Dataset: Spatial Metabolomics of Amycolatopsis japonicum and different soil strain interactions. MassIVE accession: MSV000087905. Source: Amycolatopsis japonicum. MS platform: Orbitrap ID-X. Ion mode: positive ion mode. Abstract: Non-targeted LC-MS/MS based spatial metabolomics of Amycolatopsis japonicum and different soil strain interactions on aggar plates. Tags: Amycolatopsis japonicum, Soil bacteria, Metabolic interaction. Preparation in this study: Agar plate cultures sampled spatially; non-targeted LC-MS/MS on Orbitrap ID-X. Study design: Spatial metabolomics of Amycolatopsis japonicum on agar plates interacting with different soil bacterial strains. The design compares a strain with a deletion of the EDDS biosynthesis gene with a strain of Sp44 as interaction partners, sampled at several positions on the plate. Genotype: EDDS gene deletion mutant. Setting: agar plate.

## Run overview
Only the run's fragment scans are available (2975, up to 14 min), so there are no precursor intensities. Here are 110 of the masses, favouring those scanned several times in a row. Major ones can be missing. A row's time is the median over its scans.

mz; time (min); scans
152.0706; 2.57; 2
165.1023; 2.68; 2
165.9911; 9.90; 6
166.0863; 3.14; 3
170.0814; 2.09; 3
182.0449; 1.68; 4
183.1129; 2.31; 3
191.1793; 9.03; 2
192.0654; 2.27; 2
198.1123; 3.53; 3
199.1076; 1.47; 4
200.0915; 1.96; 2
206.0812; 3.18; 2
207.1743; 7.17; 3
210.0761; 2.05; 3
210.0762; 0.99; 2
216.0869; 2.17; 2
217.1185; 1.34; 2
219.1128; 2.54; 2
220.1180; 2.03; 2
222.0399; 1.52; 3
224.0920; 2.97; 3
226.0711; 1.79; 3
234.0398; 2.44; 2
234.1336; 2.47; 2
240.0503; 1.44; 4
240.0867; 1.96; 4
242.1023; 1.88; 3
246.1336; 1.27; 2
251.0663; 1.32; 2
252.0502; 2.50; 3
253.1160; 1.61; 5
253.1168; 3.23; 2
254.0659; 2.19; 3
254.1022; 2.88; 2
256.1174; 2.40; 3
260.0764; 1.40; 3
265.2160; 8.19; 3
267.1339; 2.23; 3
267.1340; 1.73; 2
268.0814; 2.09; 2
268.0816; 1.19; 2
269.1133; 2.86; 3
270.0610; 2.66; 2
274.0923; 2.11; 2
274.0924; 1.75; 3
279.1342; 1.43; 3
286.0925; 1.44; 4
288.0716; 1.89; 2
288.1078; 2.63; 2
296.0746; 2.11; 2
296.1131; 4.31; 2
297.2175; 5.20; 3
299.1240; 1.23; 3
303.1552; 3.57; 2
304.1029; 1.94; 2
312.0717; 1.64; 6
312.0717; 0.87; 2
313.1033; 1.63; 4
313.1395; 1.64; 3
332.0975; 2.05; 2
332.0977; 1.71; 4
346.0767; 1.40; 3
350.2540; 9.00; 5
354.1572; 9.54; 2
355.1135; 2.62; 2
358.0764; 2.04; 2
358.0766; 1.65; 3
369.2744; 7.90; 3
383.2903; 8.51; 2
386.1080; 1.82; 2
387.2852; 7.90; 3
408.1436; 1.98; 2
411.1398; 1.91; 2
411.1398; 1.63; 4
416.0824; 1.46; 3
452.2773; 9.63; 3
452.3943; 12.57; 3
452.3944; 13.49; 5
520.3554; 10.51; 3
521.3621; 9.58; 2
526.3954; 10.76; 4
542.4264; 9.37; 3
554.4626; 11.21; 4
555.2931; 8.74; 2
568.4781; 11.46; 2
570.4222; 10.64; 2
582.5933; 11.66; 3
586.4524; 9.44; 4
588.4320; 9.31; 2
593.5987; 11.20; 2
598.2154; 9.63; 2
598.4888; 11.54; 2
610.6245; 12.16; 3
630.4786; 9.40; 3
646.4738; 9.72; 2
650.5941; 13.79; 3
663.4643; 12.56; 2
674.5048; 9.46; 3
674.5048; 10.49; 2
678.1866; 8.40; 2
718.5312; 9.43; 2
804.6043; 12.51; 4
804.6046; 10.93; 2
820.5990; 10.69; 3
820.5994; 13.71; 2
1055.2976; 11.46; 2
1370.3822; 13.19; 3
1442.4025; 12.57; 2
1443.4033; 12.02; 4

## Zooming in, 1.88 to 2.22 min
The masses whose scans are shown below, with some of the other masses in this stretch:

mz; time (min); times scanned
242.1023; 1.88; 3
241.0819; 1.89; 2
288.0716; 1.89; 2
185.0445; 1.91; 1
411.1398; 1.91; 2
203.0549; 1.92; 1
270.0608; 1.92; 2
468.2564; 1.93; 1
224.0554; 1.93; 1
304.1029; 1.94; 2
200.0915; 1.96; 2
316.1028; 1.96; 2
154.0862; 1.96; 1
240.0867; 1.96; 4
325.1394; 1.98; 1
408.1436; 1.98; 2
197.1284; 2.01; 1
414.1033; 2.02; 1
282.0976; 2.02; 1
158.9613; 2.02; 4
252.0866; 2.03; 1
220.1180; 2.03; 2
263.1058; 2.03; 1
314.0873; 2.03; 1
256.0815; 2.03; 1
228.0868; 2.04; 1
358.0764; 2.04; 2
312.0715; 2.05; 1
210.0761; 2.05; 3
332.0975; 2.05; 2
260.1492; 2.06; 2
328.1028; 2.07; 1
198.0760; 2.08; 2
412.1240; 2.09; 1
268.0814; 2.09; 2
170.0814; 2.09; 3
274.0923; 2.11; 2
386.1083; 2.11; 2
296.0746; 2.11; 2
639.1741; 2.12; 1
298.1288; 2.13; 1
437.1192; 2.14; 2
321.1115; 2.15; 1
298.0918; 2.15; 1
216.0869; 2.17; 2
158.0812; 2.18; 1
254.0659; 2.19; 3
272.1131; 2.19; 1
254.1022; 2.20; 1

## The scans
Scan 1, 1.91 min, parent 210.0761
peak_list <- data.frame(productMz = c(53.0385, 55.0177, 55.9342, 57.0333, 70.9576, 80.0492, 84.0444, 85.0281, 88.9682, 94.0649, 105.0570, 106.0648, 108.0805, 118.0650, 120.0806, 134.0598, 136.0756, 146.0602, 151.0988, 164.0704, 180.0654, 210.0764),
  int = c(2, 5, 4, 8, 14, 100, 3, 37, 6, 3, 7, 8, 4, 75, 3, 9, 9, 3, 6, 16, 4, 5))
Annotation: Composition C10H12NO4+; not identified further. Confidence 1.00.
Fragment ions:
  m/z 55.0177 C3H3O+
  m/z 57.0333 C3H5O+
  m/z 80.0492 C5H6N+
  m/z 85.0281 C4H5O2+
  m/z 106.0648 C7H8N+
  m/z 118.0650 C8H8N+ (loss of C2H4O4)
  m/z 134.0598 C8H8NO+ (loss of C2H4O3)
  m/z 136.0756 C8H10NO+ (loss of C2H2O3)
  m/z 164.0704 C9H10NO2+ (loss of CH2O2)
  m/z 210.0764 C10H12NO4+ (precursor)

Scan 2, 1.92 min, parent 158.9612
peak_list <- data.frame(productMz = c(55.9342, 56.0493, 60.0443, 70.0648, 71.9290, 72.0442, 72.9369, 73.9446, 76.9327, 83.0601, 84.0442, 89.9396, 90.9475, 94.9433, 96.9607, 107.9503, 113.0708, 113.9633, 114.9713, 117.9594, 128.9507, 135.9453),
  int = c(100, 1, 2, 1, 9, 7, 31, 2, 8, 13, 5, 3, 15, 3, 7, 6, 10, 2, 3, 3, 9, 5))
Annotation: Reads as inorganic or metal-containing ion. Confidence 0.80.

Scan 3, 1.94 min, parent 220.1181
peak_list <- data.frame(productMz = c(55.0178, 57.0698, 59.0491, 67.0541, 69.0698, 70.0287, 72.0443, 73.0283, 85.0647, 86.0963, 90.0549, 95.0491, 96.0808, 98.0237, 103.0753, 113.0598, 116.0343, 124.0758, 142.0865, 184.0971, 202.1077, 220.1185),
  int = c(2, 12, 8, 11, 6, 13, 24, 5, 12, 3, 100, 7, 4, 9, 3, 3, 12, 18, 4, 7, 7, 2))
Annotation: Level 2: pantothenic acid | C9H17NO5 | [M+H]+ | CC(C)(CO)C(O)C(=O)NCCC(=O)O.
Fragment ions:
  m/z 55.0178 C3H3O+
  m/z 57.0698 C4H9+
  m/z 59.0491 C3H7O+
  m/z 67.0541 C5H7+
  m/z 69.0698 C5H9+
  m/z 70.0287 C3H4NO+
  m/z 72.0443 C3H6NO+
  m/z 73.0283 C3H5O2+
  m/z 85.0647 C5H9O+
  m/z 86.0963 C5H12N+
  m/z 90.0549 C3H8NO2+
  m/z 95.0491 C6H7O+
  m/z 96.0808 C6H10N+
  m/z 98.0237 C4H4NO2+
  m/z 103.0753 C5H11O2+ (piece *C(O)C(C)(C)CO)
  m/z 113.0598 C6H9O2+
  m/z 116.0343 C4H6NO3+ (piece *C(=O)NCCC(=O)O)
  m/z 124.0758 C7H10NO+
  m/z 142.0865 C7H12NO2+ (loss of C2H6O3)
  m/z 184.0971 C9H14NO3+ (loss of 2 H2O)
  m/z 202.1077 C9H16NO4+ (loss of H2O)
  m/z 220.1185 C9H18NO5+ (precursor)

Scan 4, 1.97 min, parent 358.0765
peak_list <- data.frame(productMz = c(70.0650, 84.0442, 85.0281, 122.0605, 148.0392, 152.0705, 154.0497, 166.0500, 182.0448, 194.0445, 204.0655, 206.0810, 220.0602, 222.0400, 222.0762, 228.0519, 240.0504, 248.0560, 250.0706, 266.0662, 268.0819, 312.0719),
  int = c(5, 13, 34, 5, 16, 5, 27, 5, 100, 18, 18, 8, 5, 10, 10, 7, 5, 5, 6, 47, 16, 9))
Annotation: Composition C14H16NO10+; not identified further. Confidence 0.97.
Fragment ions:
  m/z 70.0650 C4H8N+
  m/z 84.0442 C4H6NO+
  m/z 85.0281 C4H5O2+
  m/z 122.0605 C7H8NO+
  m/z 148.0392 C8H6NO2+
  m/z 152.0705 C8H10NO2+
  m/z 154.0497 C7H8NO3+
  m/z 166.0500 C8H8NO3+
  m/z 182.0448 C8H8NO4+
  m/z 194.0445 C9H8NO4+
  m/z 204.0655 C11H10NO3+
  m/z 206.0810 C11H12NO3+
  m/z 220.0602 C11H10NO4+
  m/z 222.0400 C10H8NO5+
  m/z 222.0762 C11H12NO4+
  m/z 240.0504 C10H10NO6+
  m/z 250.0706 C12H12NO5+
  m/z 266.0662 C12H12NO6+ (loss of C2H4O4)
  m/z 268.0819 C12H14NO6+ (loss of C2H2O4)
  m/z 312.0719 C13H14NO8+ (loss of CH2O2)

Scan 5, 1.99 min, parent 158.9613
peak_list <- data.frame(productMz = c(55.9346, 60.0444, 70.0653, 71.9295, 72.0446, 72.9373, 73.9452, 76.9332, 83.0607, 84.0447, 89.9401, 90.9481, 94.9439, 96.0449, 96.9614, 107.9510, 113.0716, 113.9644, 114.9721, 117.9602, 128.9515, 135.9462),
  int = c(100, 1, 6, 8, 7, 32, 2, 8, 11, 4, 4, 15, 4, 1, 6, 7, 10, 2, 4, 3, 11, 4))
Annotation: Reads as salt cluster ion. Confidence 0.80.

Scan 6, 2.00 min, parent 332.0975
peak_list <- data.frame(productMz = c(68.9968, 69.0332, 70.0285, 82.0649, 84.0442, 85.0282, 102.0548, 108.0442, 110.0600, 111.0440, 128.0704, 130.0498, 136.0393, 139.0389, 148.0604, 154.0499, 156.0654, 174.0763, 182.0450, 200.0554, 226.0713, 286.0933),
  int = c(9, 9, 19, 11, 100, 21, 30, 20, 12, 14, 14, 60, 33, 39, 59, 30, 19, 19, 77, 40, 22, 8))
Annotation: Composition C13H18NO9+; not identified further. Confidence 0.99.
Fragment ions:
  m/z 68.9968 C3HO2+
  m/z 69.0332 C4H5O+
  m/z 70.0285 C3H4NO+
  m/z 82.0649 C5H8N+
  m/z 84.0442 C4H6NO+
  m/z 85.0282 C4H5O2+
  m/z 102.0548 C4H8NO2+
  m/z 108.0442 C6H6NO+
  m/z 110.0600 C6H8NO+
  m/z 111.0440 C6H7O2+
  m/z 128.0704 C6H10NO2+
  m/z 130.0498 C5H8NO3+
  m/z 136.0393 C7H6NO2+
  m/z 139.0389 C7H7O3+
  m/z 148.0604 C5H10NO4+
  m/z 154.0499 C7H8NO3+
  m/z 156.0654 C7H10NO3+
  m/z 174.0763 C7H12NO4+
  m/z 182.0450 C8H8NO4+
  m/z 200.0554 C8H10NO5+
  m/z 226.0713 C10H12NO5+

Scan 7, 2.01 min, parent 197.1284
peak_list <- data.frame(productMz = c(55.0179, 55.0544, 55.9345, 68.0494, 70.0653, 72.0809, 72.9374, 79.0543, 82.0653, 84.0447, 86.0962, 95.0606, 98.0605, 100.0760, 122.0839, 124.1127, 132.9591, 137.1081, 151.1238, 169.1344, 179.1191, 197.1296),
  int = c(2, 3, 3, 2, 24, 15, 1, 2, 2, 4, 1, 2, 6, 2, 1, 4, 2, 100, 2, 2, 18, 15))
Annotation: Composition C10H17N2O2+; not identified further.

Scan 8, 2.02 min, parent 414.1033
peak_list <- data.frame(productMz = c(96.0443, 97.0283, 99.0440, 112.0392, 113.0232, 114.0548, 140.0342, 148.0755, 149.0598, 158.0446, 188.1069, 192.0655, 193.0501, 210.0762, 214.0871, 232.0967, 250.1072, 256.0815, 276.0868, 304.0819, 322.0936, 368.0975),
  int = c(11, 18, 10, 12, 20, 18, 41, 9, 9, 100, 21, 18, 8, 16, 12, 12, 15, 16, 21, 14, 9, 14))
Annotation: Tentative composition C17H20NO11+. Confidence 0.61.
Fragment ions:
  m/z 96.0443 C5H6NO+
  m/z 97.0283 C5H5O2+
  m/z 99.0440 C5H7O2+
  m/z 112.0392 C5H6NO2+
  m/z 113.0232 C5H5O3+
  m/z 114.0548 C5H8NO2+
  m/z 140.0342 C6H6NO3+
  m/z 148.0755 C9H10NO+
  m/z 149.0598 C9H9O2+
  m/z 158.0446 C6H8NO4+
  m/z 188.1069 C12H14NO+
  m/z 192.0655 C10H10NO3+
  m/z 193.0501 C10H9O4+
  m/z 210.0762 C10H12NO4+
  m/z 232.0967 C13H14NO3+
  m/z 250.1072 C13H16NO4+
  m/z 256.0815 C11H14NO6+
  m/z 276.0868 C14H14NO5+
  m/z 304.0819 C15H14NO6+
  m/z 368.0975 C16H18NO9+ (loss of CH2O2)

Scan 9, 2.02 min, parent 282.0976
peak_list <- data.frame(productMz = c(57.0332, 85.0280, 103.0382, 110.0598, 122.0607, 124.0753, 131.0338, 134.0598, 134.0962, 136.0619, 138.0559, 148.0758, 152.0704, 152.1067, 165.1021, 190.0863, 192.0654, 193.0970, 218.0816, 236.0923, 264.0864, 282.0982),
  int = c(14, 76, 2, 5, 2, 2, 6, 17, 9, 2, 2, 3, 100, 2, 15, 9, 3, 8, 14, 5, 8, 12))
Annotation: Composition C13H16NO6+; not identified further. Confidence 0.94. Likely class: Carboxylic acids and derivatives.
Fragment ions:
  m/z 57.0332 C3H5O+
  m/z 85.0280 C4H5O2+
  m/z 110.0598 C6H8NO+
  m/z 131.0338 C5H7O4+
  m/z 134.0598 C8H8NO+
  m/z 134.0962 C9H12N+
  m/z 152.0704 C8H10NO2+
  m/z 190.0863 C11H12NO2+ (loss of C2H4O4)
  m/z 218.0816 C12H12NO3+ (loss of CH2O2 + H2O)
  m/z 236.0923 C12H14NO4+ (loss of CH2O2)
  m/z 264.0864 C13H14NO5+ (loss of H2O)
  m/z 282.0982 C13H16NO6+ (precursor)

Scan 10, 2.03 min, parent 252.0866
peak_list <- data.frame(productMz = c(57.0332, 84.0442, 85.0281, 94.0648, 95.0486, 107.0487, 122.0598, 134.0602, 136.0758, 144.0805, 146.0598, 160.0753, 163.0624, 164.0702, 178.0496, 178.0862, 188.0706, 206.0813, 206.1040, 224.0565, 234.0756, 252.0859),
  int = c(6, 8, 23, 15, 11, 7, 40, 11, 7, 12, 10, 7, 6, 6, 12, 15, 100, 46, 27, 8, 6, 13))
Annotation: Composition C12H14NO5+; not identified further. Confidence 1.00.
Fragment ions:
  m/z 57.0332 C3H5O+
  m/z 84.0442 C4H6NO+
  m/z 85.0281 C4H5O2+
  m/z 94.0648 C6H8N+
  m/z 95.0486 C6H7O+
  m/z 107.0487 C7H7O+
  m/z 122.0598 C7H8NO+
  m/z 134.0602 C8H8NO+
  m/z 136.0758 C8H10NO+
  m/z 144.0805 C10H10N+
  m/z 146.0598 C9H8NO+
  m/z 160.0753 C10H10NO+ (loss of C2H4O4)
  m/z 164.0702 C9H10NO2+ (loss of C3H4O3)
  m/z 178.0496 C9H8NO3+ (loss of C3H6O2)
  m/z 178.0862 C10H12NO2+ (loss of C2H2O3)
  m/z 188.0706 C11H10NO2+ (loss of CH2O2 + H2O)
  m/z 206.0813 C11H12NO3+ (loss of CH2O2)
  m/z 234.0756 C12H12NO4+ (loss of H2O)
  m/z 252.0859 C12H14NO5+ (precursor)

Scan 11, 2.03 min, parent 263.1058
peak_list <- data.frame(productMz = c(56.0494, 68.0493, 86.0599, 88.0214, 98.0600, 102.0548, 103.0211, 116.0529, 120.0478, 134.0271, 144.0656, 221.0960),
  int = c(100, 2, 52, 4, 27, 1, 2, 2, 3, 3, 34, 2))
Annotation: Likely 2-acetamido-4-(2-acetamidoethylsulfanyl)butanoic acid, CC(=O)NCCSCCC(NC(C)=O)C(=O)O (C10H18N2O4S, [M+H]+). Confidence 0.71.
Structure candidates for C10H18N2O4S [M+H]+, most likely first:
  2-acetamido-4-(2-acetamidoethylsulfanyl)butanoic acid, CC(=O)NCCSCCC(NC(C)=O)C(=O)O (0.71)
  other (0.29)
Fragment ions:
  m/z 56.0494 C3H6N+
  m/z 86.0599 C4H8NO+ (piece *CCNC(C)=O)
  m/z 88.0214 C3H6NS+
  m/z 98.0600 C5H8NO+
  m/z 144.0656 C6H10NO3+ (piece *CCC(NC(C)=O)C(=O)O)

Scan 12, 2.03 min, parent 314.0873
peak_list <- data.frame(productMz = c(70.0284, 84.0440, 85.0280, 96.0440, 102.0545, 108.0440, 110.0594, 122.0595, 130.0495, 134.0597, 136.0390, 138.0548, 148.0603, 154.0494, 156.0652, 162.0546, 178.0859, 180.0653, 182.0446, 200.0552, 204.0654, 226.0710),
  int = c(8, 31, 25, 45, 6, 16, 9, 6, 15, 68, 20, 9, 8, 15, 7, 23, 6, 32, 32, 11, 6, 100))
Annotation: Composition C13H16NO8+; not identified further. Confidence 0.99.
Fragment ions:
  m/z 70.0284 C3H4NO+
  m/z 84.0440 C4H6NO+
  m/z 85.0280 C4H5O2+
  m/z 96.0440 C5H6NO+
  m/z 102.0545 C4H8NO2+
  m/z 108.0440 C6H6NO+
  m/z 110.0594 C6H8NO+
  m/z 122.0595 C7H8NO+
  m/z 130.0495 C5H8NO3+
  m/z 134.0597 C8H8NO+
  m/z 136.0390 C7H6NO2+
  m/z 138.0548 C7H8NO2+
  m/z 148.0603 C5H10NO4+
  m/z 154.0494 C7H8NO3+
  m/z 156.0652 C7H10NO3+
  m/z 162.0546 C9H8NO2+
  m/z 178.0859 C10H12NO2+
  m/z 180.0653 C9H10NO3+
  m/z 182.0446 C8H8NO4+
  m/z 200.0552 C8H10NO5+
  m/z 204.0654 C11H10NO3+
  m/z 226.0710 C10H12NO5+ (loss of C3H4O3)

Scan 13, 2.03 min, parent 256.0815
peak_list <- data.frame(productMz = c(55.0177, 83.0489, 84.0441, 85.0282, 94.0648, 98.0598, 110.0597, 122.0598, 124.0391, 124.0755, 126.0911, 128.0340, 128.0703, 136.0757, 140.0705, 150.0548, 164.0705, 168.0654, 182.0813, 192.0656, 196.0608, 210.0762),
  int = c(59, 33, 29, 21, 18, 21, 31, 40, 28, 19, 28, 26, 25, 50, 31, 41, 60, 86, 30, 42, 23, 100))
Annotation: Composition C11H14NO6+; not identified further. Confidence 1.00. Likely class: Carboxylic acids and derivatives.
Fragment ions:
  m/z 55.0177 C3H3O+
  m/z 83.0489 C5H7O+
  m/z 84.0441 C4H6NO+
  m/z 85.0282 C4H5O2+
  m/z 94.0648 C6H8N+
  m/z 98.0598 C5H8NO+
  m/z 110.0597 C6H8NO+
  m/z 122.0598 C7H8NO+
  m/z 124.0391 C6H6NO2+
  m/z 124.0755 C7H10NO+
  m/z 126.0911 C7H12NO+
  m/z 128.0340 C5H6NO3+
  m/z 128.0703 C6H10NO2+
  m/z 136.0757 C8H10NO+
  m/z 140.0705 C7H10NO2+
  m/z 150.0548 C8H8NO2+
  m/z 164.0705 C9H10NO2+ (loss of C2H4O4)
  m/z 168.0654 C8H10NO3+ (loss of C3H4O3)
  m/z 182.0813 C9H12NO3+ (loss of C2H2O3)
  m/z 192.0656 C10H10NO3+ (loss of CH2O2 + H2O)
  m/z 196.0608 C9H10NO4+ (loss of C2H4O2)
  m/z 210.0762 C10H12NO4+ (loss of CH2O2)

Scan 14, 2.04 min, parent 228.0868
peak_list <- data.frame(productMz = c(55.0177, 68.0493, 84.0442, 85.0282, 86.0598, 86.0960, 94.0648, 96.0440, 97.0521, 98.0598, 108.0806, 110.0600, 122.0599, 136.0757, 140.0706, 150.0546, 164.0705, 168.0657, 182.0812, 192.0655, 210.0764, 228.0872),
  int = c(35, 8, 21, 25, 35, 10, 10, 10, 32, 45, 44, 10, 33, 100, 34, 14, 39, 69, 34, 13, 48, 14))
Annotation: Composition C10H14NO5+; not identified further. Confidence 1.00.
Fragment ions:
  m/z 55.0177 C3H3O+
  m/z 68.0493 C4H6N+
  m/z 84.0442 C4H6NO+
  m/z 85.0282 C4H5O2+
  m/z 86.0598 C4H8NO+
  m/z 94.0648 C6H8N+
  m/z 96.0440 C5H6NO+
  m/z 98.0598 C5H8NO+
  m/z 108.0806 C7H10N+
  m/z 110.0600 C6H8NO+
  m/z 122.0599 C7H8NO+
  m/z 136.0757 C8H10NO+ (loss of C2H4O4)
  m/z 140.0706 C7H10NO2+ (loss of C3H4O3)
  m/z 150.0546 C8H8NO2+ (loss of C2H6O3)
  m/z 164.0705 C9H10NO2+ (loss of CH2O2 + H2O)
  m/z 168.0657 C8H10NO3+ (loss of C2H4O2)
  m/z 182.0812 C9H12NO3+ (loss of CH2O2)
  m/z 192.0655 C10H10NO3+ (loss of 2 H2O)
  m/z 210.0764 C10H12NO4+ (loss of H2O)
  m/z 228.0872 C10H14NO5+ (precursor)

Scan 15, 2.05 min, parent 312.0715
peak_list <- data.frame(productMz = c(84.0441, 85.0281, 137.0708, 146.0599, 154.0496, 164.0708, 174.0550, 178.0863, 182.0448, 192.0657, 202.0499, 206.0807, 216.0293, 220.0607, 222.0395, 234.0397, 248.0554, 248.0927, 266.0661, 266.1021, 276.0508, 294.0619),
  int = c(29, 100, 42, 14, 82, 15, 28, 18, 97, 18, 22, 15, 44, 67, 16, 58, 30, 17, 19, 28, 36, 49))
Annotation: Likely formula C13H13NO8 ([M+H]+, ion C13H14NO8+). Confidence 0.84.
Structure candidates, most likely first:
  O=C(O)CCC(Nc1cc(C(=O)O)cc(C(=O)O)c1)C(=O)O as [M+H]+ (in silico) (0.19)
  O=C(O)c1cc(NC(=O)C2OC(O)C(O)C(O)C2O)ccc1O as [M+H-H2O]+ (0.06)
  other (0.75)
Fragment ions:
  m/z 84.0441 C4H6NO+
  m/z 85.0281 C4H5O2+
  m/z 146.0599 C9H8NO+
  m/z 154.0496 C7H8NO3+
  m/z 164.0708 C9H10NO2+
  m/z 174.0550 C10H8NO2+
  m/z 178.0863 C10H12NO2+
  m/z 182.0448 C8H8NO4+
  m/z 192.0657 C10H10NO3+
  m/z 202.0499 C11H8NO3+
  m/z 206.0807 C11H12NO3+
  m/z 216.0293 C11H6NO4+
  m/z 220.0607 C11H10NO4+ (loss of C2H4O4)
  m/z 222.0395 C10H8NO5+ (loss of C3H6O3)
  m/z 234.0397 C11H8NO5+ (loss of C2H6O3)
  m/z 248.0554 C12H10NO5+ (loss of CH2O2 + H2O)
  m/z 266.0661 C12H12NO6+ (loss of CH2O2)
  m/z 276.0508 C13H10NO6+ (loss of 2 H2O)

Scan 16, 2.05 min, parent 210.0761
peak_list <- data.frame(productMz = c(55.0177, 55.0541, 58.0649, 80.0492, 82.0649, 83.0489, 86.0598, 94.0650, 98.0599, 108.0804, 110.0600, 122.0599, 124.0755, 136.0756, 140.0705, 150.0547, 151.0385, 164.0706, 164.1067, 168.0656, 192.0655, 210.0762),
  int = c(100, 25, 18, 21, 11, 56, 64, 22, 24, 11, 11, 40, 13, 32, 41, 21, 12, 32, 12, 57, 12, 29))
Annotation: Composition C10H12NO4+; not identified further. Confidence 1.00.
Fragment ions:
  m/z 55.0177 C3H3O+
  m/z 55.0541 C4H7+
  m/z 58.0649 C3H8N+
  m/z 80.0492 C5H6N+
  m/z 82.0649 C5H8N+
  m/z 83.0489 C5H7O+
  m/z 86.0598 C4H8NO+
  m/z 94.0650 C6H8N+
  m/z 98.0599 C5H8NO+
  m/z 108.0804 C7H10N+
  m/z 110.0600 C6H8NO+
  m/z 122.0599 C7H8NO+ (loss of C3H4O3)
  m/z 124.0755 C7H10NO+ (loss of C3H2O3)
  m/z 136.0756 C8H10NO+ (loss of C2H2O3)
  m/z 140.0705 C7H10NO2+ (loss of C3H2O2)
  m/z 150.0547 C8H8NO2+ (loss of C2H4O2)
  m/z 151.0385 C8H7O3+ (loss of C2H5NO)
  m/z 164.0706 C9H10NO2+ (loss of CH2O2)
  m/z 168.0656 C8H10NO3+ (loss of C2H2O)
  m/z 192.0655 C10H10NO3+ (loss of H2O)
  m/z 210.0762 C10H12NO4+ (precursor)

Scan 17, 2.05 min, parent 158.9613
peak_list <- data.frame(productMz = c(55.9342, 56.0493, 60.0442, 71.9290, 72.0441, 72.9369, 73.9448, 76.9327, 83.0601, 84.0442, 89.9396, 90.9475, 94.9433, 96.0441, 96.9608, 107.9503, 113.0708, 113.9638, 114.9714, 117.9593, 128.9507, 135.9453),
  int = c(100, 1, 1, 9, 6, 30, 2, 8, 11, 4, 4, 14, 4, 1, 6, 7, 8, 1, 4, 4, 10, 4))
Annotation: Reads as salt cluster ion. Confidence 0.80.

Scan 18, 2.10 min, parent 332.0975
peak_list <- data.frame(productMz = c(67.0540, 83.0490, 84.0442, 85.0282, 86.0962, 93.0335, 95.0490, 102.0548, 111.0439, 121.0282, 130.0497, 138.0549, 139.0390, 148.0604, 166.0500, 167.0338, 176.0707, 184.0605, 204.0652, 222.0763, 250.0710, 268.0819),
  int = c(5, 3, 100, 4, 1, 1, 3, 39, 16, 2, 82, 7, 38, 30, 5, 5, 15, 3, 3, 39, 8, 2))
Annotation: Composition C13H18NO9+; not identified further. Confidence 1.00. Likely class: Carboxylic acids and derivatives.
Fragment ions:
  m/z 67.0540 C5H7+
  m/z 84.0442 C4H6NO+
  m/z 85.0282 C4H5O2+
  m/z 102.0548 C4H8NO2+
  m/z 111.0439 C6H7O2+
  m/z 130.0497 C5H8NO3+
  m/z 138.0549 C7H8NO2+
  m/z 139.0390 C7H7O3+
  m/z 148.0604 C5H10NO4+
  m/z 166.0500 C8H8NO3+
  m/z 167.0338 C8H7O4+
  m/z 176.0707 C10H10NO2+
  m/z 222.0763 C11H12NO4+
  m/z 250.0710 C12H12NO5+

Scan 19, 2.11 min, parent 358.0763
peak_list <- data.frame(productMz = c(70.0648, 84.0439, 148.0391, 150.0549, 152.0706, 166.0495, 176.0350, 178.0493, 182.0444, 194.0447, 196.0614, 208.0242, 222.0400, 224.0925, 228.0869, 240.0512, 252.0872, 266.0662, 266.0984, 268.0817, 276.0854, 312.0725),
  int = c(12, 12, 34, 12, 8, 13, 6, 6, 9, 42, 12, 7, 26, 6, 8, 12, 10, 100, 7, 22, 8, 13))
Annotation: Composition C14H16NO10+; not identified further. This scan alone may not settle the call. Confidence 0.90.
Fragment ions:
  m/z 70.0648 C4H8N+
  m/z 84.0439 C4H6NO+
  m/z 148.0391 C8H6NO2+
  m/z 150.0549 C8H8NO2+
  m/z 152.0706 C8H10NO2+
  m/z 166.0495 C8H8NO3+
  m/z 178.0493 C9H8NO3+
  m/z 182.0444 C8H8NO4+
  m/z 194.0447 C9H8NO4+
  m/z 208.0242 C9H6NO5+
  m/z 222.0400 C10H8NO5+
  m/z 228.0869 C10H14NO5+
  m/z 252.0872 C12H14NO5+
  m/z 266.0662 C12H12NO6+ (loss of C2H4O4)
  m/z 268.0817 C12H14NO6+ (loss of C2H2O4)

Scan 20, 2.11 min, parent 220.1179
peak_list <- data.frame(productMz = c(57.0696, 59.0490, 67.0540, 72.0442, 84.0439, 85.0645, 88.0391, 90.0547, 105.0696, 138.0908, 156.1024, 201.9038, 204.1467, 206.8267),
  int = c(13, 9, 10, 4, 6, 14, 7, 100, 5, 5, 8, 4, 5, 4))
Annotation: Likely formula C9H17NO5 ([M+H]+, ion C9H18NO5+). Confidence 1.00.
Fragment ions:
  m/z 57.0696 C4H9+
  m/z 59.0490 C3H7O+
  m/z 67.0540 C5H7+
  m/z 72.0442 C3H6NO+
  m/z 84.0439 C4H6NO+
  m/z 85.0645 C5H9O+
  m/z 88.0391 C3H6NO2+
  m/z 90.0547 C3H8NO2+
  m/z 105.0696 C8H9+
  m/z 138.0908 C8H12NO+
  m/z 156.1024 C8H14NO2+ (loss of CH2O2 + H2O)

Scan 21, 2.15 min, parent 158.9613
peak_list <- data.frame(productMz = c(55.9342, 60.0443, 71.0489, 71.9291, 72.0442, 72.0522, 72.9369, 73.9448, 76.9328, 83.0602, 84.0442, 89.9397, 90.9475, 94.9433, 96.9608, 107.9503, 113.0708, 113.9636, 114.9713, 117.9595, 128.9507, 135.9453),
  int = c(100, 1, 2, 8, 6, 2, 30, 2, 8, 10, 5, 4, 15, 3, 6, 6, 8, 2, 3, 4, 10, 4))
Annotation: Reads as salt cluster ion. Confidence 0.80.

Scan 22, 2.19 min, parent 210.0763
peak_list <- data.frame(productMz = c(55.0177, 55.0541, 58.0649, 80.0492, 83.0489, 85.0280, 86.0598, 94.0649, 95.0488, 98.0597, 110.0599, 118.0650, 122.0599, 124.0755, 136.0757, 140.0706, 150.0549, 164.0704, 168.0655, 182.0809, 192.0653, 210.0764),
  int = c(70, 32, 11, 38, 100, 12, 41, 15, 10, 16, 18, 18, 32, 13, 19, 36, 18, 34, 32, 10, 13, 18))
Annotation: Composition C10H12NO4+; not identified further. Confidence 1.00.
Fragment ions:
  m/z 55.0177 C3H3O+
  m/z 55.0541 C4H7+
  m/z 58.0649 C3H8N+
  m/z 80.0492 C5H6N+
  m/z 83.0489 C5H7O+
  m/z 85.0280 C4H5O2+
  m/z 86.0598 C4H8NO+
  m/z 94.0649 C6H8N+
  m/z 95.0488 C6H7O+
  m/z 98.0597 C5H8NO+
  m/z 110.0599 C6H8NO+
  m/z 118.0650 C8H8N+ (loss of C2H4O4)
  m/z 122.0599 C7H8NO+ (loss of C3H4O3)
  m/z 124.0755 C7H10NO+ (loss of C3H2O3)
  m/z 136.0757 C8H10NO+ (loss of C2H2O3)
  m/z 140.0706 C7H10NO2+ (loss of C3H2O2)
  m/z 150.0549 C8H8NO2+ (loss of C2H4O2)
  m/z 164.0704 C9H10NO2+ (loss of CH2O2)
  m/z 168.0655 C8H10NO3+ (loss of C2H2O)
  m/z 182.0809 C9H12NO3+ (loss of CO)
  m/z 192.0653 C10H10NO3+ (loss of H2O)
  m/z 210.0764 C10H12NO4+ (precursor)

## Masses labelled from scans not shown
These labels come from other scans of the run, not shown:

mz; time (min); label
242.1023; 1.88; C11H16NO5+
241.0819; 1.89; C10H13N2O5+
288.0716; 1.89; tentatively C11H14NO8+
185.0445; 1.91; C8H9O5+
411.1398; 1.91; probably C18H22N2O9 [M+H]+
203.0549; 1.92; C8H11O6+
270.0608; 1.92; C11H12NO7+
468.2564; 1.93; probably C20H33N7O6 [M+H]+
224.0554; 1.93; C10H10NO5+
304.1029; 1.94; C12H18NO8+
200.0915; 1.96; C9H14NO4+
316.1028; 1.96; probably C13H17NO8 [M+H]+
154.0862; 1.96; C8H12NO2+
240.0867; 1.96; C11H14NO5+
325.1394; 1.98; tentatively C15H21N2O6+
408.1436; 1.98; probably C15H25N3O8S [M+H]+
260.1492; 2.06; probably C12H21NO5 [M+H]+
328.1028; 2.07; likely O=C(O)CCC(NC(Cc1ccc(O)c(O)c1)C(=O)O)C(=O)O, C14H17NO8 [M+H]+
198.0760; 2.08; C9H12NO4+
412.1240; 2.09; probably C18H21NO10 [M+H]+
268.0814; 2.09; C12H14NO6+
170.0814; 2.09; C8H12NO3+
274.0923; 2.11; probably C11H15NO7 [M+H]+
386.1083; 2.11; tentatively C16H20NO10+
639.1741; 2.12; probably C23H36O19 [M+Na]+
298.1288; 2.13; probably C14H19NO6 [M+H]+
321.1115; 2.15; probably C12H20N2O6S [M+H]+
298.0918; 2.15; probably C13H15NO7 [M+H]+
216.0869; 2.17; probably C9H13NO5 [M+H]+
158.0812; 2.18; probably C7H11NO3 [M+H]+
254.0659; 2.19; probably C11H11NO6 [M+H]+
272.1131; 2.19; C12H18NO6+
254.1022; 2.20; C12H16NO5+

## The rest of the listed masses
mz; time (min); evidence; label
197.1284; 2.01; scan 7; probably C10H17N2O2+
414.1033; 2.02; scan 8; tentatively C17H20NO11+
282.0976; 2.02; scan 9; C13H16NO6+
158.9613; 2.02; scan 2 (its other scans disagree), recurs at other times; probably an inorganic or metal-containing ion (perhaps background, or a peak's tail)
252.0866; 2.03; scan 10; C12H14NO5+
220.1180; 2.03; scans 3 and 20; putatively pantothenic acid, C9H17NO5 [M+H]+
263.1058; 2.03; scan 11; likely 2-acetamido-4-(2-acetamidoethylsulfanyl)butanoic acid, C10H18N2O4S [M+H]+
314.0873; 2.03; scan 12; C13H16NO8+
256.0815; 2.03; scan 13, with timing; probably [M+H-H2O]+ of the molecule that gives 274.0923 (C11H15NO7)
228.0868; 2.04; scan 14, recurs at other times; C10H14NO5+ (perhaps background, or a peak's tail)
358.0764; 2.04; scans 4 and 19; C14H16NO10+
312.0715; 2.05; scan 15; probably C13H13NO8 [M+H]+
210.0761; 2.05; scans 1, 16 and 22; C10H12NO4+
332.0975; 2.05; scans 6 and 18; C13H18NO9+
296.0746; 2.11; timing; probably [M+Na]+ of the molecule that gives 274.0923 (C11H15NO7)
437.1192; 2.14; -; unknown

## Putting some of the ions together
- At 2.11 min, 3 masses probably come from one molecule, C11H15NO7: 274.0923 [M+H]+, 296.0746 [M+Na]+ and 256.0815 [M+H-H2O]+.